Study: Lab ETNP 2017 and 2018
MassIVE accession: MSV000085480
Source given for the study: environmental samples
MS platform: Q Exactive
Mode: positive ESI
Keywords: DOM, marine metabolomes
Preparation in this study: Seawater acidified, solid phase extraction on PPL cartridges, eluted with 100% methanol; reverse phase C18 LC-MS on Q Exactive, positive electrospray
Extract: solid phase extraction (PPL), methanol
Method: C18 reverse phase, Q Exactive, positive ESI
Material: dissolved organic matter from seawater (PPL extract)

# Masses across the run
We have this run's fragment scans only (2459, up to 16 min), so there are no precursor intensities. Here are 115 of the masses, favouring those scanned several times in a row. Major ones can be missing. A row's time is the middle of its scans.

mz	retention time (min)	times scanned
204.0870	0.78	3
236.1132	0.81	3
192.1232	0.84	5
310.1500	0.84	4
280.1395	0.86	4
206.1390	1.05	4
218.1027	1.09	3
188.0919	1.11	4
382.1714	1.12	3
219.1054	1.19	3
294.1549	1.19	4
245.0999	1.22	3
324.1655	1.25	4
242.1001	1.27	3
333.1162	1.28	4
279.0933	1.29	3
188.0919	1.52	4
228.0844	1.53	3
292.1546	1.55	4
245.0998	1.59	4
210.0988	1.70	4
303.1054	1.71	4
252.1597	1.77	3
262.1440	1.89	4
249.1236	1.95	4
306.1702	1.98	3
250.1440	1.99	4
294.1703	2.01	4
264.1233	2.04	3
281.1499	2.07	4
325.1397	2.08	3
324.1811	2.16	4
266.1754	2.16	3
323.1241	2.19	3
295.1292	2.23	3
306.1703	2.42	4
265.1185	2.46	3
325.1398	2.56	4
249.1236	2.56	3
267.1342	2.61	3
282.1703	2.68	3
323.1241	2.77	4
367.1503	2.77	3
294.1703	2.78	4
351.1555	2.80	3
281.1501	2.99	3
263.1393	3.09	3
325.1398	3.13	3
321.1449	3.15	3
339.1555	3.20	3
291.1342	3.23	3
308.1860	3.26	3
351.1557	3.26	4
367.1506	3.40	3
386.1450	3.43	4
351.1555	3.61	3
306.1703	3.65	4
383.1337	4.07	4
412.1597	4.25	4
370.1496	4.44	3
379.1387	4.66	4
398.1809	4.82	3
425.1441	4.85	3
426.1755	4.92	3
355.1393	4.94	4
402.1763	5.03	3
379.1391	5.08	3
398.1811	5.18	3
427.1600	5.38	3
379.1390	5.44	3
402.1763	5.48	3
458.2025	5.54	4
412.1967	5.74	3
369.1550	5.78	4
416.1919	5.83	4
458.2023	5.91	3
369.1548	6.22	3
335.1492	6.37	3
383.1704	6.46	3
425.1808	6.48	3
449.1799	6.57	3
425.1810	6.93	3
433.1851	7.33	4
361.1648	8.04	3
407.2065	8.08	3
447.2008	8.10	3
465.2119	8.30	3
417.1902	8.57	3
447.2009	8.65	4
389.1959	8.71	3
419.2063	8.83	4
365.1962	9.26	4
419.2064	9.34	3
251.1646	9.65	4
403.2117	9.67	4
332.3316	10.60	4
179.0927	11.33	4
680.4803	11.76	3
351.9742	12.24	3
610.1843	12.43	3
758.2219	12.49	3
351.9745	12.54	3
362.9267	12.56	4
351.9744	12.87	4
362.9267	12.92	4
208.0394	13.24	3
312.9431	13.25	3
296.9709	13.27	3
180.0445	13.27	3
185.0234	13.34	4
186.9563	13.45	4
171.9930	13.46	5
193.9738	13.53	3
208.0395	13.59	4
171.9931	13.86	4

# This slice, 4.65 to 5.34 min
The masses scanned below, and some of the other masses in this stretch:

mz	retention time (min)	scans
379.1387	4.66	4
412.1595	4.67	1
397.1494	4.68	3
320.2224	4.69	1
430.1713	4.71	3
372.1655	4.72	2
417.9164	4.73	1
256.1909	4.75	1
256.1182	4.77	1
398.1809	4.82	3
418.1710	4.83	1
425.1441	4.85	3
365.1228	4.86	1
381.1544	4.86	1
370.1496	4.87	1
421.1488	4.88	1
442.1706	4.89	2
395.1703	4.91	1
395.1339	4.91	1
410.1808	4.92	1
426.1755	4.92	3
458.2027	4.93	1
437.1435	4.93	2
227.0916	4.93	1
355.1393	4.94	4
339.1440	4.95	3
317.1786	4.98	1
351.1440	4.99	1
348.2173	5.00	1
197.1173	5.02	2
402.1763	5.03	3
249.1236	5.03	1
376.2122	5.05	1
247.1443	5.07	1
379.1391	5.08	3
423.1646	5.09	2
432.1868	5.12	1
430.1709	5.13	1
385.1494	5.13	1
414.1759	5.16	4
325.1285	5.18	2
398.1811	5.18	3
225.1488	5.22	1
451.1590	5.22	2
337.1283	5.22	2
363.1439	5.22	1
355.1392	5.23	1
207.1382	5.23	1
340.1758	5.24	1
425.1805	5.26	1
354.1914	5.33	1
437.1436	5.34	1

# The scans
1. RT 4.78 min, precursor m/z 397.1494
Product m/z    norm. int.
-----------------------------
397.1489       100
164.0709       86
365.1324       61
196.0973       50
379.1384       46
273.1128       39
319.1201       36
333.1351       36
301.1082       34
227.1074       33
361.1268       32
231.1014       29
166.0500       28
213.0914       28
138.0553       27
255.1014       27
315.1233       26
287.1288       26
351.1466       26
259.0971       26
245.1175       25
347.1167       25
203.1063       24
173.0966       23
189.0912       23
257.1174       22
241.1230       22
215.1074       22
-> Likely formula C19H24O9 ([M+H]+, ion C19H25O9+). Estimated probability 0.96.

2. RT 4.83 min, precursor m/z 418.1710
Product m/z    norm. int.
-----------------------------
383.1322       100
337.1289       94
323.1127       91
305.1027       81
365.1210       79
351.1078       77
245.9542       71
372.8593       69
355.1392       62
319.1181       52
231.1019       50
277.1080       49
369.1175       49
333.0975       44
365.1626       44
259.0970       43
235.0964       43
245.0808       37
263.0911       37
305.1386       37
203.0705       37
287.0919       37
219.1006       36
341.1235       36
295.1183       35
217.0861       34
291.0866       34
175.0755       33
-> Likely formula C18H24O10 ([M+NH4]+, ion C18H28NO10+). Estimated probability 0.92.

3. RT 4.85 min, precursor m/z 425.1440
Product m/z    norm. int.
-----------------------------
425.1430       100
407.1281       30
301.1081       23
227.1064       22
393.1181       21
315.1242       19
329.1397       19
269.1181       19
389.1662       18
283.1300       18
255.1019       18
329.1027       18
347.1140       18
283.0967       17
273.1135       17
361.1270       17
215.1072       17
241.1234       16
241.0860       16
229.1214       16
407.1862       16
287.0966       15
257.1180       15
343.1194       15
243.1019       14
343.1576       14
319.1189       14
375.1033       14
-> Likely formula C20H24O10 ([M+H]+, ion C20H25O10+). Estimated probability 0.86.

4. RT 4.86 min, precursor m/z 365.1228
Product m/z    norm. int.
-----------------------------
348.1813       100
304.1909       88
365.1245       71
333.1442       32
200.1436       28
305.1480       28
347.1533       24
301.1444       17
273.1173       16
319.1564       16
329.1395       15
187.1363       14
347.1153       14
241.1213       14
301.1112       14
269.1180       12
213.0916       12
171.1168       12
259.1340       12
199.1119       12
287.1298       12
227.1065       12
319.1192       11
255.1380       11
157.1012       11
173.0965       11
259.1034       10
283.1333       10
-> Ion formula probably C18H21O8+. A better scan would help confirm this.

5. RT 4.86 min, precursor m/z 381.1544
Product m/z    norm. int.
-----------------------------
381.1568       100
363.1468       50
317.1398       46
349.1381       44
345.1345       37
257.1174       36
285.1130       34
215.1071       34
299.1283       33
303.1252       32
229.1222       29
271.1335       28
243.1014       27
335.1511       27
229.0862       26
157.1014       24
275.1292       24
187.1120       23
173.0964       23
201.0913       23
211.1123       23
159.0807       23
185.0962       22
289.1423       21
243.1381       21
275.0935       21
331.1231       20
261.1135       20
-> Likely formula C19H24O8 ([M+H]+, ion C19H25O8+). Estimated probability 0.91.

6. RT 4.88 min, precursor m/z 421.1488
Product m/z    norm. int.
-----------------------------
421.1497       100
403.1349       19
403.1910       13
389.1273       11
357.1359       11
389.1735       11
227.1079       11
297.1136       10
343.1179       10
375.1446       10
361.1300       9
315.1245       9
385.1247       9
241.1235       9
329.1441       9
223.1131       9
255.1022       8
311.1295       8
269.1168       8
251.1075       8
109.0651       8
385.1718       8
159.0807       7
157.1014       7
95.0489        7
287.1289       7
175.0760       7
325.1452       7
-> Ion formula probably C21H25O9+. Estimated probability 0.57.

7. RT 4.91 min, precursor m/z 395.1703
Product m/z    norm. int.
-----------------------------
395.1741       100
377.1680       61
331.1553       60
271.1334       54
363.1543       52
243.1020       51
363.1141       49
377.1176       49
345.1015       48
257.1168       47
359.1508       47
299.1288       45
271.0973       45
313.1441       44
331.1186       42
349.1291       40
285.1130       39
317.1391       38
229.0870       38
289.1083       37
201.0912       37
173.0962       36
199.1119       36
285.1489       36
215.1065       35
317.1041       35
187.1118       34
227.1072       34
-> Ion formula probably C20H27O8+. Estimated probability 0.86.

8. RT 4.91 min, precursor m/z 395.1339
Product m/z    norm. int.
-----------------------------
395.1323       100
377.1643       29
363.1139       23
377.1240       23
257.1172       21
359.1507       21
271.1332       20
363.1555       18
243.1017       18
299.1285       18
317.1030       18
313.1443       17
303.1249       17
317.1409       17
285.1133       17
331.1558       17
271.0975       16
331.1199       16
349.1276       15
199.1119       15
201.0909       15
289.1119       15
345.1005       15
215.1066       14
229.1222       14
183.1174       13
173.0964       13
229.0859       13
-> Ion formula probably C19H23O9+. Estimated probability 0.78.

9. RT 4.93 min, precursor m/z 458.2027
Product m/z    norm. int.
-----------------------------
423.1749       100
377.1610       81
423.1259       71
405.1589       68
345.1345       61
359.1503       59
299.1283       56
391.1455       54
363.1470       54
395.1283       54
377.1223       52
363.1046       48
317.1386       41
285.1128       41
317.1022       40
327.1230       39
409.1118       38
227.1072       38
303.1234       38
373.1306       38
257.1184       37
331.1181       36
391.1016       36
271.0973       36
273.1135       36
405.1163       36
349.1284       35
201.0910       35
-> Likely formula C21H28O10 ([M+NH4]+, ion C21H32NO10+).

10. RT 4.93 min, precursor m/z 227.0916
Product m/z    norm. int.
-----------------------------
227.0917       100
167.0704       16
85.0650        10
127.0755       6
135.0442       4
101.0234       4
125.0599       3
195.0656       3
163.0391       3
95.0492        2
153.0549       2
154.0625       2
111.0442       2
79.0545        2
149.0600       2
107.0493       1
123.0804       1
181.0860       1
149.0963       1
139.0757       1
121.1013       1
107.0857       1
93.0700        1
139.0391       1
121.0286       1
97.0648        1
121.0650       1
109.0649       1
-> Likely formula C11H14O5 ([M+H]+, ion C11H15O5+). Estimated probability 0.93.
Structure candidates for C11H14O5 [M+H]+, most likely first:
  15% methyl 3-(4-methoxy-3-methyl-6-oxopyran-2-yl)propanoate, COC(=O)CCc1oc(=O)cc(OC)c1C
  85% none of these

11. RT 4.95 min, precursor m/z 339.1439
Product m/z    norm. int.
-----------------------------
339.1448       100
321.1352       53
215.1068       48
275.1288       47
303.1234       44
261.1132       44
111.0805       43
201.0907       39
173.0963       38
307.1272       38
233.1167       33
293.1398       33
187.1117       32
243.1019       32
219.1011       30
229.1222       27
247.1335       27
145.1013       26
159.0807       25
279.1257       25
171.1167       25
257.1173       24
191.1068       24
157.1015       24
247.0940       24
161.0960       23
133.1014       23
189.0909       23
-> Likely formula C17H22O7 ([M+H]+, ion C17H23O7+). Estimated probability 0.83.
Structure candidates for C17H22O7 [M+H]+, most likely first:
  15% Oidiodendrolide B, COC1OC(=O)CC2(O)C3(C)CCCC4(C)C(=O)OC(C43)C3OC132
  4% COC(=O)C1(C)CC2(O)C(=O)OC13CCC(C)C1(C)CC(=O)OC213
  81% none of these

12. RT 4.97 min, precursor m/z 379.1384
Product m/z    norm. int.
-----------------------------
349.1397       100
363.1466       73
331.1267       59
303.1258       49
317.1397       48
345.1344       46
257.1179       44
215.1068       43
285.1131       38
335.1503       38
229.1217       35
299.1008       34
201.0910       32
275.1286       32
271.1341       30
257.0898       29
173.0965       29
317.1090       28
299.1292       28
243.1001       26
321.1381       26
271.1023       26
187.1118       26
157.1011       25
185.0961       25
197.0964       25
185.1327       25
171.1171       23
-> Ion formula probably C19H23O8+. Estimated probability 0.72.

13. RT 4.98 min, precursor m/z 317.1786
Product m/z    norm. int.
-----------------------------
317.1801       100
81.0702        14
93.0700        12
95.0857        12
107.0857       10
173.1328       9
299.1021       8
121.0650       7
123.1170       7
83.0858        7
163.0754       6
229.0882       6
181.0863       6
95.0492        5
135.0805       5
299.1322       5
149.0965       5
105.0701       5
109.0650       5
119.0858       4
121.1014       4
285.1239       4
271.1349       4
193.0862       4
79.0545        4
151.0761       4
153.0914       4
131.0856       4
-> Formula candidates: C16H29O4S+, score 0.15. By mass alone: 173.1328 C13H17+, 107.0857 C8H11+, 95.0857 C7H11+, 93.0700 C7H9+, 81.0702 C6H9+.

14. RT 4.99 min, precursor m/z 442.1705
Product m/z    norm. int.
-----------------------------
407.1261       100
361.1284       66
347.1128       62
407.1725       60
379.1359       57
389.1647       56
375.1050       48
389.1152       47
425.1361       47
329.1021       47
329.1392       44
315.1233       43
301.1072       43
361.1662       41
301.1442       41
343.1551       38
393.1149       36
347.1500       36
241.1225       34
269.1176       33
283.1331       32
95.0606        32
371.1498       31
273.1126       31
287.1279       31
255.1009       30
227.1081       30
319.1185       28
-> Elutes with scan 3, and the two masses fit one molecule, C20H24O10, as [M+H]+ there and [M+NH4]+ here. So this ion is probably C20H28NO10+.

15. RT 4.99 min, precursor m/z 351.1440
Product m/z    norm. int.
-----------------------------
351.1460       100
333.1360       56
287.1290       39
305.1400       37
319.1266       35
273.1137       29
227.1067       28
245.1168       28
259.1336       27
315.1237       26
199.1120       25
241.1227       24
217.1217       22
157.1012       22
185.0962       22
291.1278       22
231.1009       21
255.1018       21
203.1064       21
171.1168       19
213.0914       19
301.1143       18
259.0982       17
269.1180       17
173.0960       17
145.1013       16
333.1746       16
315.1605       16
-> Likely formula C18H22O7 ([M+H]+, ion C18H23O7+). Estimated probability 0.96.

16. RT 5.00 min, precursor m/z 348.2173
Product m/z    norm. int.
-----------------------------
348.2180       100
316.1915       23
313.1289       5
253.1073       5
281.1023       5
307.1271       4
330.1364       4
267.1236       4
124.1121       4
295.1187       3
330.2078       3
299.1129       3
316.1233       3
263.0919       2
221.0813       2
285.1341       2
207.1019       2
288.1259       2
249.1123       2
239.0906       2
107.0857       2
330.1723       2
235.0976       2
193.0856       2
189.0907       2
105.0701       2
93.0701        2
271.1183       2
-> Likely formula C20H29NO4 ([M+H]+, ion C20H30NO4+).

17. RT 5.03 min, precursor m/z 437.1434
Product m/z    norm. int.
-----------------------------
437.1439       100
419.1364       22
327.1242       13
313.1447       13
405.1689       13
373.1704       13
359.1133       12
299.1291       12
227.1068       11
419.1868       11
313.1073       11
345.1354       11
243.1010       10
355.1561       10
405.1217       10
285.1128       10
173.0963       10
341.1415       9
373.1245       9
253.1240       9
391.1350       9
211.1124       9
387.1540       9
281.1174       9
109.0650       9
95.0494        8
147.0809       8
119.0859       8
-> Ion formula probably C19H26NaO10+. Another ion of the same compound would help confirm this. Estimated probability 0.62.

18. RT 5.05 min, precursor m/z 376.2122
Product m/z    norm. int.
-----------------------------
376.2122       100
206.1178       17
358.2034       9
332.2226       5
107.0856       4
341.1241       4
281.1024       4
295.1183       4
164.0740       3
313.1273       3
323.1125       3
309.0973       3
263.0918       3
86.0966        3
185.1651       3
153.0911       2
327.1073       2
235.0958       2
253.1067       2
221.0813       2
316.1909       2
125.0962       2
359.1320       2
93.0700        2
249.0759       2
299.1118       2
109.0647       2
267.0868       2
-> Likely formula C21H29NO5 ([M+H]+, ion C21H30NO5+). Estimated probability 0.74.

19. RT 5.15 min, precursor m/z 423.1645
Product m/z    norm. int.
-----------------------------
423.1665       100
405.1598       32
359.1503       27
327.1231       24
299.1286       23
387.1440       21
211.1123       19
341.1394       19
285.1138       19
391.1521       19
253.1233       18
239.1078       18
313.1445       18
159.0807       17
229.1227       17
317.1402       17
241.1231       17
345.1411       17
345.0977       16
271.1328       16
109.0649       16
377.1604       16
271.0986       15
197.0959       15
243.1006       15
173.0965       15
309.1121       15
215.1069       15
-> Likely formula C21H26O9 ([M+H]+, ion C21H27O9+). Estimated probability 0.86.

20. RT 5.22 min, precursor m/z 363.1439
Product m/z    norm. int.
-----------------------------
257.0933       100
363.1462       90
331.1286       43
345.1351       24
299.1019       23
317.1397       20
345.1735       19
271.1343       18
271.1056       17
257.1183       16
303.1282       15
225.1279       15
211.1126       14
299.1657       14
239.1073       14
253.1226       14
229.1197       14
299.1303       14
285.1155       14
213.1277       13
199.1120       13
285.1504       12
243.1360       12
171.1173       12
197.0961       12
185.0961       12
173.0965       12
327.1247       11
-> Composition C19H23O7+; not identified further. May be an in-source fragment.

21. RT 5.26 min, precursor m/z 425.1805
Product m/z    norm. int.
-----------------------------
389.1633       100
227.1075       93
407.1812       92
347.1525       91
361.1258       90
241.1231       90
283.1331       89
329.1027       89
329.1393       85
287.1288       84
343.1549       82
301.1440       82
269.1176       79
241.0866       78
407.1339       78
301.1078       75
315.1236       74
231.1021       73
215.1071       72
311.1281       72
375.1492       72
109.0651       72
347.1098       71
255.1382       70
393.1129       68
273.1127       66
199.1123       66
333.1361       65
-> Ion formula probably C21H29O9+. Estimated probability 0.55.

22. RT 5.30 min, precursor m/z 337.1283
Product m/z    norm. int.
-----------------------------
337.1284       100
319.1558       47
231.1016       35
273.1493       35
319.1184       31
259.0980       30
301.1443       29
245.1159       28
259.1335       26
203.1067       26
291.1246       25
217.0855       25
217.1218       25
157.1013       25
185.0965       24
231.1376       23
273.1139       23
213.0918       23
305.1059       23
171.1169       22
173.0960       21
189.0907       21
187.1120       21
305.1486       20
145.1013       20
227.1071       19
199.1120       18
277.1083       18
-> Composition C17H21O7+; not identified further. Estimated probability 0.98.

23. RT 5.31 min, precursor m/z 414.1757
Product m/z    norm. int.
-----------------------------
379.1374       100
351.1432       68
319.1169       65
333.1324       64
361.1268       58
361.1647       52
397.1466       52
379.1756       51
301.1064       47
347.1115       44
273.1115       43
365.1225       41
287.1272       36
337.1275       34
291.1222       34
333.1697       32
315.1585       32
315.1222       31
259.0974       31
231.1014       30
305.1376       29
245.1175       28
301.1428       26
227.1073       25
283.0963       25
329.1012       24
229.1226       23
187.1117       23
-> Likely formula C19H24O9 ([M+NH4]+, ion C19H28NO9+). Estimated probability 0.98.

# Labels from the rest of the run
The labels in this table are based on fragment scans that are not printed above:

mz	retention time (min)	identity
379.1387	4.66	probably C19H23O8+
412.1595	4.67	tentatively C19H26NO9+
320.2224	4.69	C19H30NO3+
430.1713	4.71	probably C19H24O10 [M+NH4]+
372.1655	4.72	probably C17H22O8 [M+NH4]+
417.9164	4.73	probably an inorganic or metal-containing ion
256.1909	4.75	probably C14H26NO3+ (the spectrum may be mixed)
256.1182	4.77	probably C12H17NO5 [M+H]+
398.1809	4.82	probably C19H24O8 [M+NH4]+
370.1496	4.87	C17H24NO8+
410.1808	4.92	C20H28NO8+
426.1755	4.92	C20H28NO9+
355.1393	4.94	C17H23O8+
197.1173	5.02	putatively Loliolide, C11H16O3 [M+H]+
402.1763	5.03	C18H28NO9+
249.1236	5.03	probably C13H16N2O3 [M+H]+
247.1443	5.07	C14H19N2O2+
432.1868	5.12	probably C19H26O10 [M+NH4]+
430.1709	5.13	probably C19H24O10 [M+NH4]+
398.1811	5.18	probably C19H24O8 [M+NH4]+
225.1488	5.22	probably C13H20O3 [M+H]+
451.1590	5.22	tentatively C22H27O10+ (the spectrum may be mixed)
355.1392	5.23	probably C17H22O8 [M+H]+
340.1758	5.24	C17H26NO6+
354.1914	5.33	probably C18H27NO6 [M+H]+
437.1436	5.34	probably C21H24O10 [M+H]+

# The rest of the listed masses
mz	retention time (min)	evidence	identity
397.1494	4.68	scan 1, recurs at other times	probably C19H24O9 [M+H]+ (perhaps background, or a peak's tail)
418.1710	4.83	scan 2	probably C18H24O10 [M+NH4]+
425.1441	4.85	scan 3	probably C20H24O10 [M+H]+
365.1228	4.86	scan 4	tentatively C18H21O8+
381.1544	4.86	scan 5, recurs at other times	probably C19H24O8 [M+H]+ (perhaps background, or a peak's tail)
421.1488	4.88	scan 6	tentatively C21H25O9+
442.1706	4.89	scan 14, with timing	probably [M+NH4]+ of the molecule that gives 425.1441 (C20H24O10)
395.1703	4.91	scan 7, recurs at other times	tentatively C20H27O8+ (perhaps background, or a peak's tail)
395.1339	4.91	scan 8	tentatively C19H23O9+
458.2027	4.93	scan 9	probably C21H28O10 [M+NH4]+
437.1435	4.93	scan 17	tentatively C19H26NaO10+
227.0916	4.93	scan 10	probably C11H14O5 [M+H]+
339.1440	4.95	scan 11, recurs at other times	probably C17H22O7 [M+H]+ (perhaps background, or a peak's tail)
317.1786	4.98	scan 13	unassigned
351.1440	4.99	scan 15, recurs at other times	probably C18H22O7 [M+H]+ (perhaps background, or a peak's tail)
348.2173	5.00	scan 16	probably C20H29NO4 [M+H]+
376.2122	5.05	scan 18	probably C21H29NO5 [M+H]+
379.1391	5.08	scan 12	tentatively C19H23O8+
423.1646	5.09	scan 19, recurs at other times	probably C21H26O9 [M+H]+ (perhaps background, or a peak's tail)
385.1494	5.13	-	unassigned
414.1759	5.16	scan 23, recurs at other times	probably C19H24O9 [M+NH4]+ (perhaps background, or a peak's tail)
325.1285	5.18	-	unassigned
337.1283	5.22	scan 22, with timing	probably [M+H-H2O]+ of the molecule that gives 355.1392 (C17H22O8)
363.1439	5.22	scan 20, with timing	probably [M+H-H2O]+ of the molecule that gives 398.1811 (C19H24O8)
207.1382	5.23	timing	probably [M+H-H2O]+ of the molecule that gives 225.1488 (C13H20O3)
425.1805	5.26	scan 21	tentatively C21H29O9+

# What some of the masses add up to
- At 4.85 min, 2 masses probably come from one molecule, C20H24O10: 425.1441 [M+H]+ and 442.1706 [M+NH4]+.
- At 5.18 min, 2 masses probably come from one molecule, C19H24O8: 398.1811 [M+NH4]+ and 363.1439 [M+H-H2O]+.
- At 5.22 min, 2 masses probably come from one molecule, C13H20O3: 225.1488 [M+H]+ and 207.1382 [M+H-H2O]+.
- At 5.23 min, 2 masses probably come from one molecule, C17H22O8: 355.1392 [M+H]+ and 337.1283 [M+H-H2O]+.